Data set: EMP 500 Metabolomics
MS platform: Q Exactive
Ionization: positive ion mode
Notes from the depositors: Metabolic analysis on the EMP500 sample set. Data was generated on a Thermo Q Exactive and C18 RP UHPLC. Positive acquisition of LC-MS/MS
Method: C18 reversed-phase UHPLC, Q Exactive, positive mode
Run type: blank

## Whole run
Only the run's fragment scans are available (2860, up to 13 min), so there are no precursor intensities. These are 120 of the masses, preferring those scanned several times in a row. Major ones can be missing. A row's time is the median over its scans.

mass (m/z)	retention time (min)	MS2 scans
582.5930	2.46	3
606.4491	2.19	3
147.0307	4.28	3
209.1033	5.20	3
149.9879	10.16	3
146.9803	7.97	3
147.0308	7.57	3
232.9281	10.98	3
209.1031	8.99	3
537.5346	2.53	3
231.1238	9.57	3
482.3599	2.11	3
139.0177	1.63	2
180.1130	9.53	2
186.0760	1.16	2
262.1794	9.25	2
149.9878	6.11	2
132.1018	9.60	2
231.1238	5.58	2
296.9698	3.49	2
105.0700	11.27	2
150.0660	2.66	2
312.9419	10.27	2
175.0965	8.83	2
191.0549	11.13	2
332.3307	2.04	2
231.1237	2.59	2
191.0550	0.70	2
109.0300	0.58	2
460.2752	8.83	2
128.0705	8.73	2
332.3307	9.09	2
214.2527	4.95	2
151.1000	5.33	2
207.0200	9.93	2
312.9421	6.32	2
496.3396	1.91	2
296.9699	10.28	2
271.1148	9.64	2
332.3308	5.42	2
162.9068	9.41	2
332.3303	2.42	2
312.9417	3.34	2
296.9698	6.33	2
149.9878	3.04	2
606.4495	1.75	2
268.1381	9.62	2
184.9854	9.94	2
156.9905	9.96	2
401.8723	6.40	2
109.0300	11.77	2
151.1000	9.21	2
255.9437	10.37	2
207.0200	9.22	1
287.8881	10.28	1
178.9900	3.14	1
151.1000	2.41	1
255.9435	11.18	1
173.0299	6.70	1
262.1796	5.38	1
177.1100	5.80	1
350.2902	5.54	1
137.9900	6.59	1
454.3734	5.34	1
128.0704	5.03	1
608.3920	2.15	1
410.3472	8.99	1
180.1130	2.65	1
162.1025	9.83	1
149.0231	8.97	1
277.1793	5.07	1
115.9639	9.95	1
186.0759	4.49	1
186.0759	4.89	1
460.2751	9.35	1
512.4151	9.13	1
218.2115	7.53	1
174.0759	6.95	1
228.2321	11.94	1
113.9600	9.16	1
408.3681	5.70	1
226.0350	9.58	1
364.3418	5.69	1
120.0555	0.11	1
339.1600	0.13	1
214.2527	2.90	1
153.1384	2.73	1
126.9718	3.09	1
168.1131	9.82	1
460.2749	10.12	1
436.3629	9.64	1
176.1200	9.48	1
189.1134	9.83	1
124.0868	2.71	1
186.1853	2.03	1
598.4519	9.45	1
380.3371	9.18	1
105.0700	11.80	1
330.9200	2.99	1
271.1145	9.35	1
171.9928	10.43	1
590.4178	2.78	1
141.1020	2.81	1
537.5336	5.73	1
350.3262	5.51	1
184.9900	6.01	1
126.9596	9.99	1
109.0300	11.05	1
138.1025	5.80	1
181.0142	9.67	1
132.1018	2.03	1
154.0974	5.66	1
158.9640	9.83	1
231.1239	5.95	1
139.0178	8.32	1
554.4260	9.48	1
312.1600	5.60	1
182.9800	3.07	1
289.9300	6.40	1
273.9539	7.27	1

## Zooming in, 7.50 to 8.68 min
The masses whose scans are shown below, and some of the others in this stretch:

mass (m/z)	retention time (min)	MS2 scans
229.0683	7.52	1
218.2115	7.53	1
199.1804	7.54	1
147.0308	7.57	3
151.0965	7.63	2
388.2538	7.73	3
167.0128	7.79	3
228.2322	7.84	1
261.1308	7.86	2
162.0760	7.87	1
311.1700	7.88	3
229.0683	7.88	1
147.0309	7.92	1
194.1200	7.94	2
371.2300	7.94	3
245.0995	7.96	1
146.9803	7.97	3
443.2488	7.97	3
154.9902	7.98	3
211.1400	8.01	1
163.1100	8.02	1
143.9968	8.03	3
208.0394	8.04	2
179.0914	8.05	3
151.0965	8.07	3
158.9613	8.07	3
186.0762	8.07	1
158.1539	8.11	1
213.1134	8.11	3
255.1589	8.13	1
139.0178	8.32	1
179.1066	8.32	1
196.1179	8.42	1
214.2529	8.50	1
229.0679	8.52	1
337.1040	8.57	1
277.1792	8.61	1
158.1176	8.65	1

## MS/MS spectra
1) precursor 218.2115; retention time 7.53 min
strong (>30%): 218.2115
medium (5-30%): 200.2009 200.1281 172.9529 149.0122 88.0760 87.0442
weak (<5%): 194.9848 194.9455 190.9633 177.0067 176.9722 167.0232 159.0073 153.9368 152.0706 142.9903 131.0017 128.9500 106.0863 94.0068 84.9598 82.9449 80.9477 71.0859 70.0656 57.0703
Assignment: The ion is C12H28NO2+. This scan alone may not settle the call.

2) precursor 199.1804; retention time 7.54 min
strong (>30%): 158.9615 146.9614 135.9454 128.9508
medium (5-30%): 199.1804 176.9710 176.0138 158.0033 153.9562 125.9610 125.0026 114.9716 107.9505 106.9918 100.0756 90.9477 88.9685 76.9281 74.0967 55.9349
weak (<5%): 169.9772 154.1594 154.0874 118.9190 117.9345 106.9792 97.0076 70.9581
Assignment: Tentative composition C11H23N2O+. The call may need more than this one scan. Much of the strong signal is not assigned to this ion.

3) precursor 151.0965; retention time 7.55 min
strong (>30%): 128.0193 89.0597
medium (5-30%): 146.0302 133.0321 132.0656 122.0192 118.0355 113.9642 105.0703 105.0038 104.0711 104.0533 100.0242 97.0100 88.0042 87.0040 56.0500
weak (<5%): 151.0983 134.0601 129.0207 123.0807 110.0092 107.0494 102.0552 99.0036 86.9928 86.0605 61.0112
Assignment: [M+H]+ of C6H14O4; a weak lead is Triethylene glycol, OCCOCCOCCO or something close to it. Much of the strong signal is not assigned to this ion.

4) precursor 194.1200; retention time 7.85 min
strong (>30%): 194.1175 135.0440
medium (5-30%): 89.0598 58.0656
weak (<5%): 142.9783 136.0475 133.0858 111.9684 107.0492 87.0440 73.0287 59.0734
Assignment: Ion C11H16NO2+, likely [M+H]+ of C11H15NO2; structure open. Estimated probability 0.84.
Peaks:
  58.0656 C3H8N+
  87.0440 C4H7O2+
  107.0492 C7H7O+
  135.0440 C8H7O2+
  194.1175 C11H16NO2+ precursor
Ranked candidates for C11H15NO2 [M+H]+:
  Butyl 4-aminobenzoate, CCCCOC(=O)c1ccc(N)cc1, p=20%
  pentyl pyridine-4-carboxylate, CCCCCOC(=O)c1ccncc1, p=4%
  something else, p=76%

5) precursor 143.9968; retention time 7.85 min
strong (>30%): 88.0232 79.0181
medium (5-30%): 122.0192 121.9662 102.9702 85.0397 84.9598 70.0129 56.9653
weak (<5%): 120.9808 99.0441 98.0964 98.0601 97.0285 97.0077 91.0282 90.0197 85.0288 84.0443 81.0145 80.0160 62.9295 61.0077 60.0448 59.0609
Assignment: By mass alone: 79.0181 C5H3O+. Formula: undetermined. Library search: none.

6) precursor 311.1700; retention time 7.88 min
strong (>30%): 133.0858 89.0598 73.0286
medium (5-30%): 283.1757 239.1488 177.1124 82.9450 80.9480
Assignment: [M+H]+ of C13H26O8, probably O=COCCOCCOCCOCCOCCOCCO. Estimated probability 0.71. Class: Carboxylic acids and derivatives.
Peaks:
  73.0286 C3H5O2+
  89.0598 C4H9O2+
  133.0858 C6H13O3+
  177.1124 C8H17O4+
  239.1488 C10H23O6+
  283.1757 C12H27O7+
Ranked candidates for C13H26O8 [M+H]+:
  O=COCCOCCOCCOCCOCCOCCO, p=71%
  O=C(O)CCOCCOCCOCCOCCOCCO, p=3%
  something else, p=26%

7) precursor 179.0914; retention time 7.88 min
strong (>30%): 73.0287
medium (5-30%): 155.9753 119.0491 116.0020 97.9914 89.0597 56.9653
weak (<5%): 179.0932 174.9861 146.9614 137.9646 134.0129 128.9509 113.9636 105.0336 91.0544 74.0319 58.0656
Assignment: Tentative composition C7H15O5+. Estimated probability 0.63.
Peaks:
  73.0287 C3H5O2+
  89.0597 C4H9O2+
  179.0932 C7H15O5+ precursor
Ranked candidates for C7H14O5 [M+H]+:
  2-[2-(2-hydroxyethoxy)ethoxy]ethyl formate, O=COCCOCCOCCO, p=23%
  something else, p=77%

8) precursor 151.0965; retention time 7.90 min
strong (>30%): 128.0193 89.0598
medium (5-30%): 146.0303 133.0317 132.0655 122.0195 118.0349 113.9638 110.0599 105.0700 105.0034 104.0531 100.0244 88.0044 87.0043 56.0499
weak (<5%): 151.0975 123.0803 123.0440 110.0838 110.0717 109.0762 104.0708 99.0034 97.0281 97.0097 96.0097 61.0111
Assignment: [M+H]+ of C6H14O4; a weak lead is Triethylene glycol, OCCOCCOCCO or something close to it. Much of the strong signal is not assigned to this ion.

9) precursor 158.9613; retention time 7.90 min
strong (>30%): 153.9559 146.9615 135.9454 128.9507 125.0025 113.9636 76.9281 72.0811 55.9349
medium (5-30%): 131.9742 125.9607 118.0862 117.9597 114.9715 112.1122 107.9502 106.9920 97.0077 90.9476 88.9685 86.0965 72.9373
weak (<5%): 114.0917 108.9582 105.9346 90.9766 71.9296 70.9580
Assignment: Likely salt cluster ion. Estimated probability 0.80.

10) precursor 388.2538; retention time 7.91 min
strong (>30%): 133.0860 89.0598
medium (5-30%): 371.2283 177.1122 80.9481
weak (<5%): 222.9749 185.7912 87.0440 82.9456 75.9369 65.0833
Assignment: [M+NH4]+ of C16H34O9, probably Octaethylene glycol, OCCOCCOCCOCCOCCOCCOCCOCCO. Estimated probability 0.89. Class: Organooxygen compounds.
Peaks:
  87.0440 C4H7O2+
  89.0598 C4H9O2+
  133.0860 C6H13O3+
  177.1122 C8H17O4+
  371.2283 C16H35O9+
Ranked candidates for C16H34O9 [M+NH4]+:
  Octaethylene glycol, OCCOCCOCCOCCOCCOCCOCCOCCO, p=89%
  something else, p=11%

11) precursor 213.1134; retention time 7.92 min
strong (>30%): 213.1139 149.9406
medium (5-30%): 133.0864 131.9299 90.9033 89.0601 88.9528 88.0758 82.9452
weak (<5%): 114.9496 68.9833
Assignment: Likely inorganic or metal-containing ion. Estimated probability 0.80.

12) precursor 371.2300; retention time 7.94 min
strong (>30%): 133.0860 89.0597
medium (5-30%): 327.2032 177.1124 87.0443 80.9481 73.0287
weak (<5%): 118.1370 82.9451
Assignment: By mass alone: 133.0860 C6H13O3+, 89.0597 C4H9O2+, 87.0443 C4H7O2+, 73.0287 C3H5O2+. Often a marker: 133.0860 (polyethylene glycol unit), 89.0597 (polyethylene glycol unit); isomers are possible. Formula: undetermined. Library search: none.

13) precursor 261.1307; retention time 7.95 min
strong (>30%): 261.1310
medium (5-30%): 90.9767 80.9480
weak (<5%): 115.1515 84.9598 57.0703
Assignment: The ion is C10H22NaO6+. Another ion of the same compound would help confirm this.

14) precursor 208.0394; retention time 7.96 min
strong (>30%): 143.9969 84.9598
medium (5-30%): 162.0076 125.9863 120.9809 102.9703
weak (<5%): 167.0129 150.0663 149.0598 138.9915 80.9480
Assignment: Reads as calcium adduct ion (CaC7H10N3O2+). Estimated probability 0.80.

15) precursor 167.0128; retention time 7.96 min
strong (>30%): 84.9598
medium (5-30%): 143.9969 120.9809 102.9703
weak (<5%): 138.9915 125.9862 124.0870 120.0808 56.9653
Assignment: Likely inorganic or metal-containing ion. Estimated probability 0.80.

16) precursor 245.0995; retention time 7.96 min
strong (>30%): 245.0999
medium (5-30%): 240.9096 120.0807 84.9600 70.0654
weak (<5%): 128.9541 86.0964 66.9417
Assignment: By mass alone: 120.0807 C8H10N+, 86.0964 C5H12N+, 70.0654 C4H8N+. Often a marker: 120.0807 (phenylalanine immonium), 86.0964 (leucine or isoleucine immonium), 70.0654 (proline immonium); isomers are possible. Formula: undetermined. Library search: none.

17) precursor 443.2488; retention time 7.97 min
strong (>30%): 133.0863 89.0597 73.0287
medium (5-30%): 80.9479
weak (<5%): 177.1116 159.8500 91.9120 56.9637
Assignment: Ion C19H39O11+, likely [M+H]+ of C19H38O11; structure open. Estimated probability 0.75.
Peaks:
  73.0287 C3H5O2+
  89.0597 C4H9O2+
  133.0863 C6H13O3+
  177.1116 C8H17O4+
Ranked candidates for C19H38O11 [M+H]+:
  O=COCCOCCOCCOCCOCCOCCOCCOCCOCCO (in silico), p=17%
  O=C(O)CCOCCOCCOCCOCCOCCOCCOCCOCCO, p=5%
  something else, p=78%

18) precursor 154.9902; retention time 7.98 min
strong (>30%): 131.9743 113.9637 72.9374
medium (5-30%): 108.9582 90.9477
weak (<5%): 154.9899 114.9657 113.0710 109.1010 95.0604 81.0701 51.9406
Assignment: Likely inorganic or metal-containing ion. Estimated probability 0.80.

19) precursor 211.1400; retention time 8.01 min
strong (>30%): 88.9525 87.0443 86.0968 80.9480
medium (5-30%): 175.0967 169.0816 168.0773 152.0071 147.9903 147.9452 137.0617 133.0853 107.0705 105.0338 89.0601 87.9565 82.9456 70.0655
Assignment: By mass alone: 87.0443 C4H7O2+. Formula: undetermined. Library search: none.

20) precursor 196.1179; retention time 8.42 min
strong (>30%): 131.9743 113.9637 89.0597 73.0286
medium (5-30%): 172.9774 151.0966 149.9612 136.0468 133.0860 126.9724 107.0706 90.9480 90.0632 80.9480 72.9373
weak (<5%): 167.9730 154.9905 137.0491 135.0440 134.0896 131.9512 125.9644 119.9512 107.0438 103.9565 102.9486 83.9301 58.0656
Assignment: [M+NH4]+ of C7H14O5; a weak lead is 2-[2-(2-hydroxyethoxy)ethoxy]ethyl formate, O=COCCOCCOCCO or something close to it. Much of the strong signal is not assigned to this ion.

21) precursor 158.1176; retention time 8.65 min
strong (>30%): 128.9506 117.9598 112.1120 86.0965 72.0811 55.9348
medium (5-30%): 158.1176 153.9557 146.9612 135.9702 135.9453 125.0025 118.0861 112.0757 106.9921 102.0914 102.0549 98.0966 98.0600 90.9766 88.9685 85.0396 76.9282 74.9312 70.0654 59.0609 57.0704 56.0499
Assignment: Ion C8H16NO2+, likely [M+H]+ of C8H15NO2; structure open. Estimated probability 0.80.
Peaks:
  56.0499 C3H6N+
  57.0704 C4H9+
  70.0654 C4H8N+
  72.0811 C4H10N+
  86.0965 C5H12N+
  98.0600 C5H8NO+
  98.0966 C6H12N+
  102.0549 C4H8NO2+
  102.0914 C5H12NO+
  112.0757 C6H10NO+
  112.1120 C7H14N+
  118.0861 C5H12NO2+
  158.1176 C8H16NO2+ precursor

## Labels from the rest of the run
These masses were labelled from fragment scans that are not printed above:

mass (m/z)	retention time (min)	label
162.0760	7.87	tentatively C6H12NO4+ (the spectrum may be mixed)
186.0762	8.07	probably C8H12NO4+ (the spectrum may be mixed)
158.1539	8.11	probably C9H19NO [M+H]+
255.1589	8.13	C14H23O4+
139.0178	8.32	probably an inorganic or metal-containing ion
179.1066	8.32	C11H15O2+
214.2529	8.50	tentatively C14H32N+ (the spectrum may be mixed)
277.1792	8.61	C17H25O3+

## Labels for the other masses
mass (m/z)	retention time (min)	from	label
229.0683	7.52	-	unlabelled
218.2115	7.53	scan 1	probably C12H28NO2+
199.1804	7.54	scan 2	tentatively C11H23N2O+ (the spectrum may be mixed)
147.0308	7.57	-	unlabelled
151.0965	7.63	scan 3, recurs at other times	tentatively Triethylene glycol or an isomer, C6H14O4 [M+H]+ (the spectrum may be mixed), usually a lab contaminant (perhaps background, or a peak's tail)
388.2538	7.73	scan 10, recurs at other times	likely Octaethylene glycol, C16H34O9 [M+NH4]+, usually a lab contaminant (perhaps background, or a peak's tail)
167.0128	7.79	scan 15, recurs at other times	probably an inorganic or metal-containing ion (perhaps background, or a peak's tail)
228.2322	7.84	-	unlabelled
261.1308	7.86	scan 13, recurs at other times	probably C10H22NaO6+ (perhaps background, or a peak's tail)
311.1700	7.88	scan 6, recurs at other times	likely O=COCCOCCOCCOCCOCCOCCO, C13H26O8 [M+H]+, usually a lab contaminant (perhaps background, or a peak's tail)
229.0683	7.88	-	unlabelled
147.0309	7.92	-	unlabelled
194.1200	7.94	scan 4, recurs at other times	probably C11H15NO2 [M+H]+ (perhaps background, or a peak's tail)
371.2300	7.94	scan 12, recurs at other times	unlabelled (perhaps background, or a peak's tail)
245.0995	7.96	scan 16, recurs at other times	unlabelled (perhaps background, or a peak's tail)
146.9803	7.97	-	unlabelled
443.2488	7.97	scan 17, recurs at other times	probably C19H38O11 [M+H]+ (perhaps background, or a peak's tail)
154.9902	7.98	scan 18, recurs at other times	probably an inorganic or metal-containing ion (perhaps background, or a peak's tail)
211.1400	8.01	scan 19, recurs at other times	unlabelled (perhaps background, or a peak's tail)
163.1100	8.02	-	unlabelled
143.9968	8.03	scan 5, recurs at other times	unlabelled (perhaps background, or a peak's tail)
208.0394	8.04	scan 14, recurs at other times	probably a calcium adduct ion (perhaps background, or a peak's tail)
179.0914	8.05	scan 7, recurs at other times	tentatively C7H15O5+ (perhaps background, or a peak's tail)
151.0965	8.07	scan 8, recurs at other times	tentatively Triethylene glycol or an isomer, C6H14O4 [M+H]+ (the spectrum may be mixed), usually a lab contaminant (perhaps background, or a peak's tail)
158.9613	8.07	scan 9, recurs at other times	probably a salt cluster ion (perhaps background, or a peak's tail)
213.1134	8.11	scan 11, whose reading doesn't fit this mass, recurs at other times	unlabelled (perhaps background, or a peak's tail)
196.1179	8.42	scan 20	tentatively 2-[2-(2-hydroxyethoxy)ethoxy]ethyl formate or an isomer, C7H14O5 [M+NH4]+ (the spectrum may be mixed), usually a lab contaminant
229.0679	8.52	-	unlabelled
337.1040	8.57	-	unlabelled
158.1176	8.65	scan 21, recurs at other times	probably C8H15NO2 [M+H]+ (perhaps background, or a peak's tail)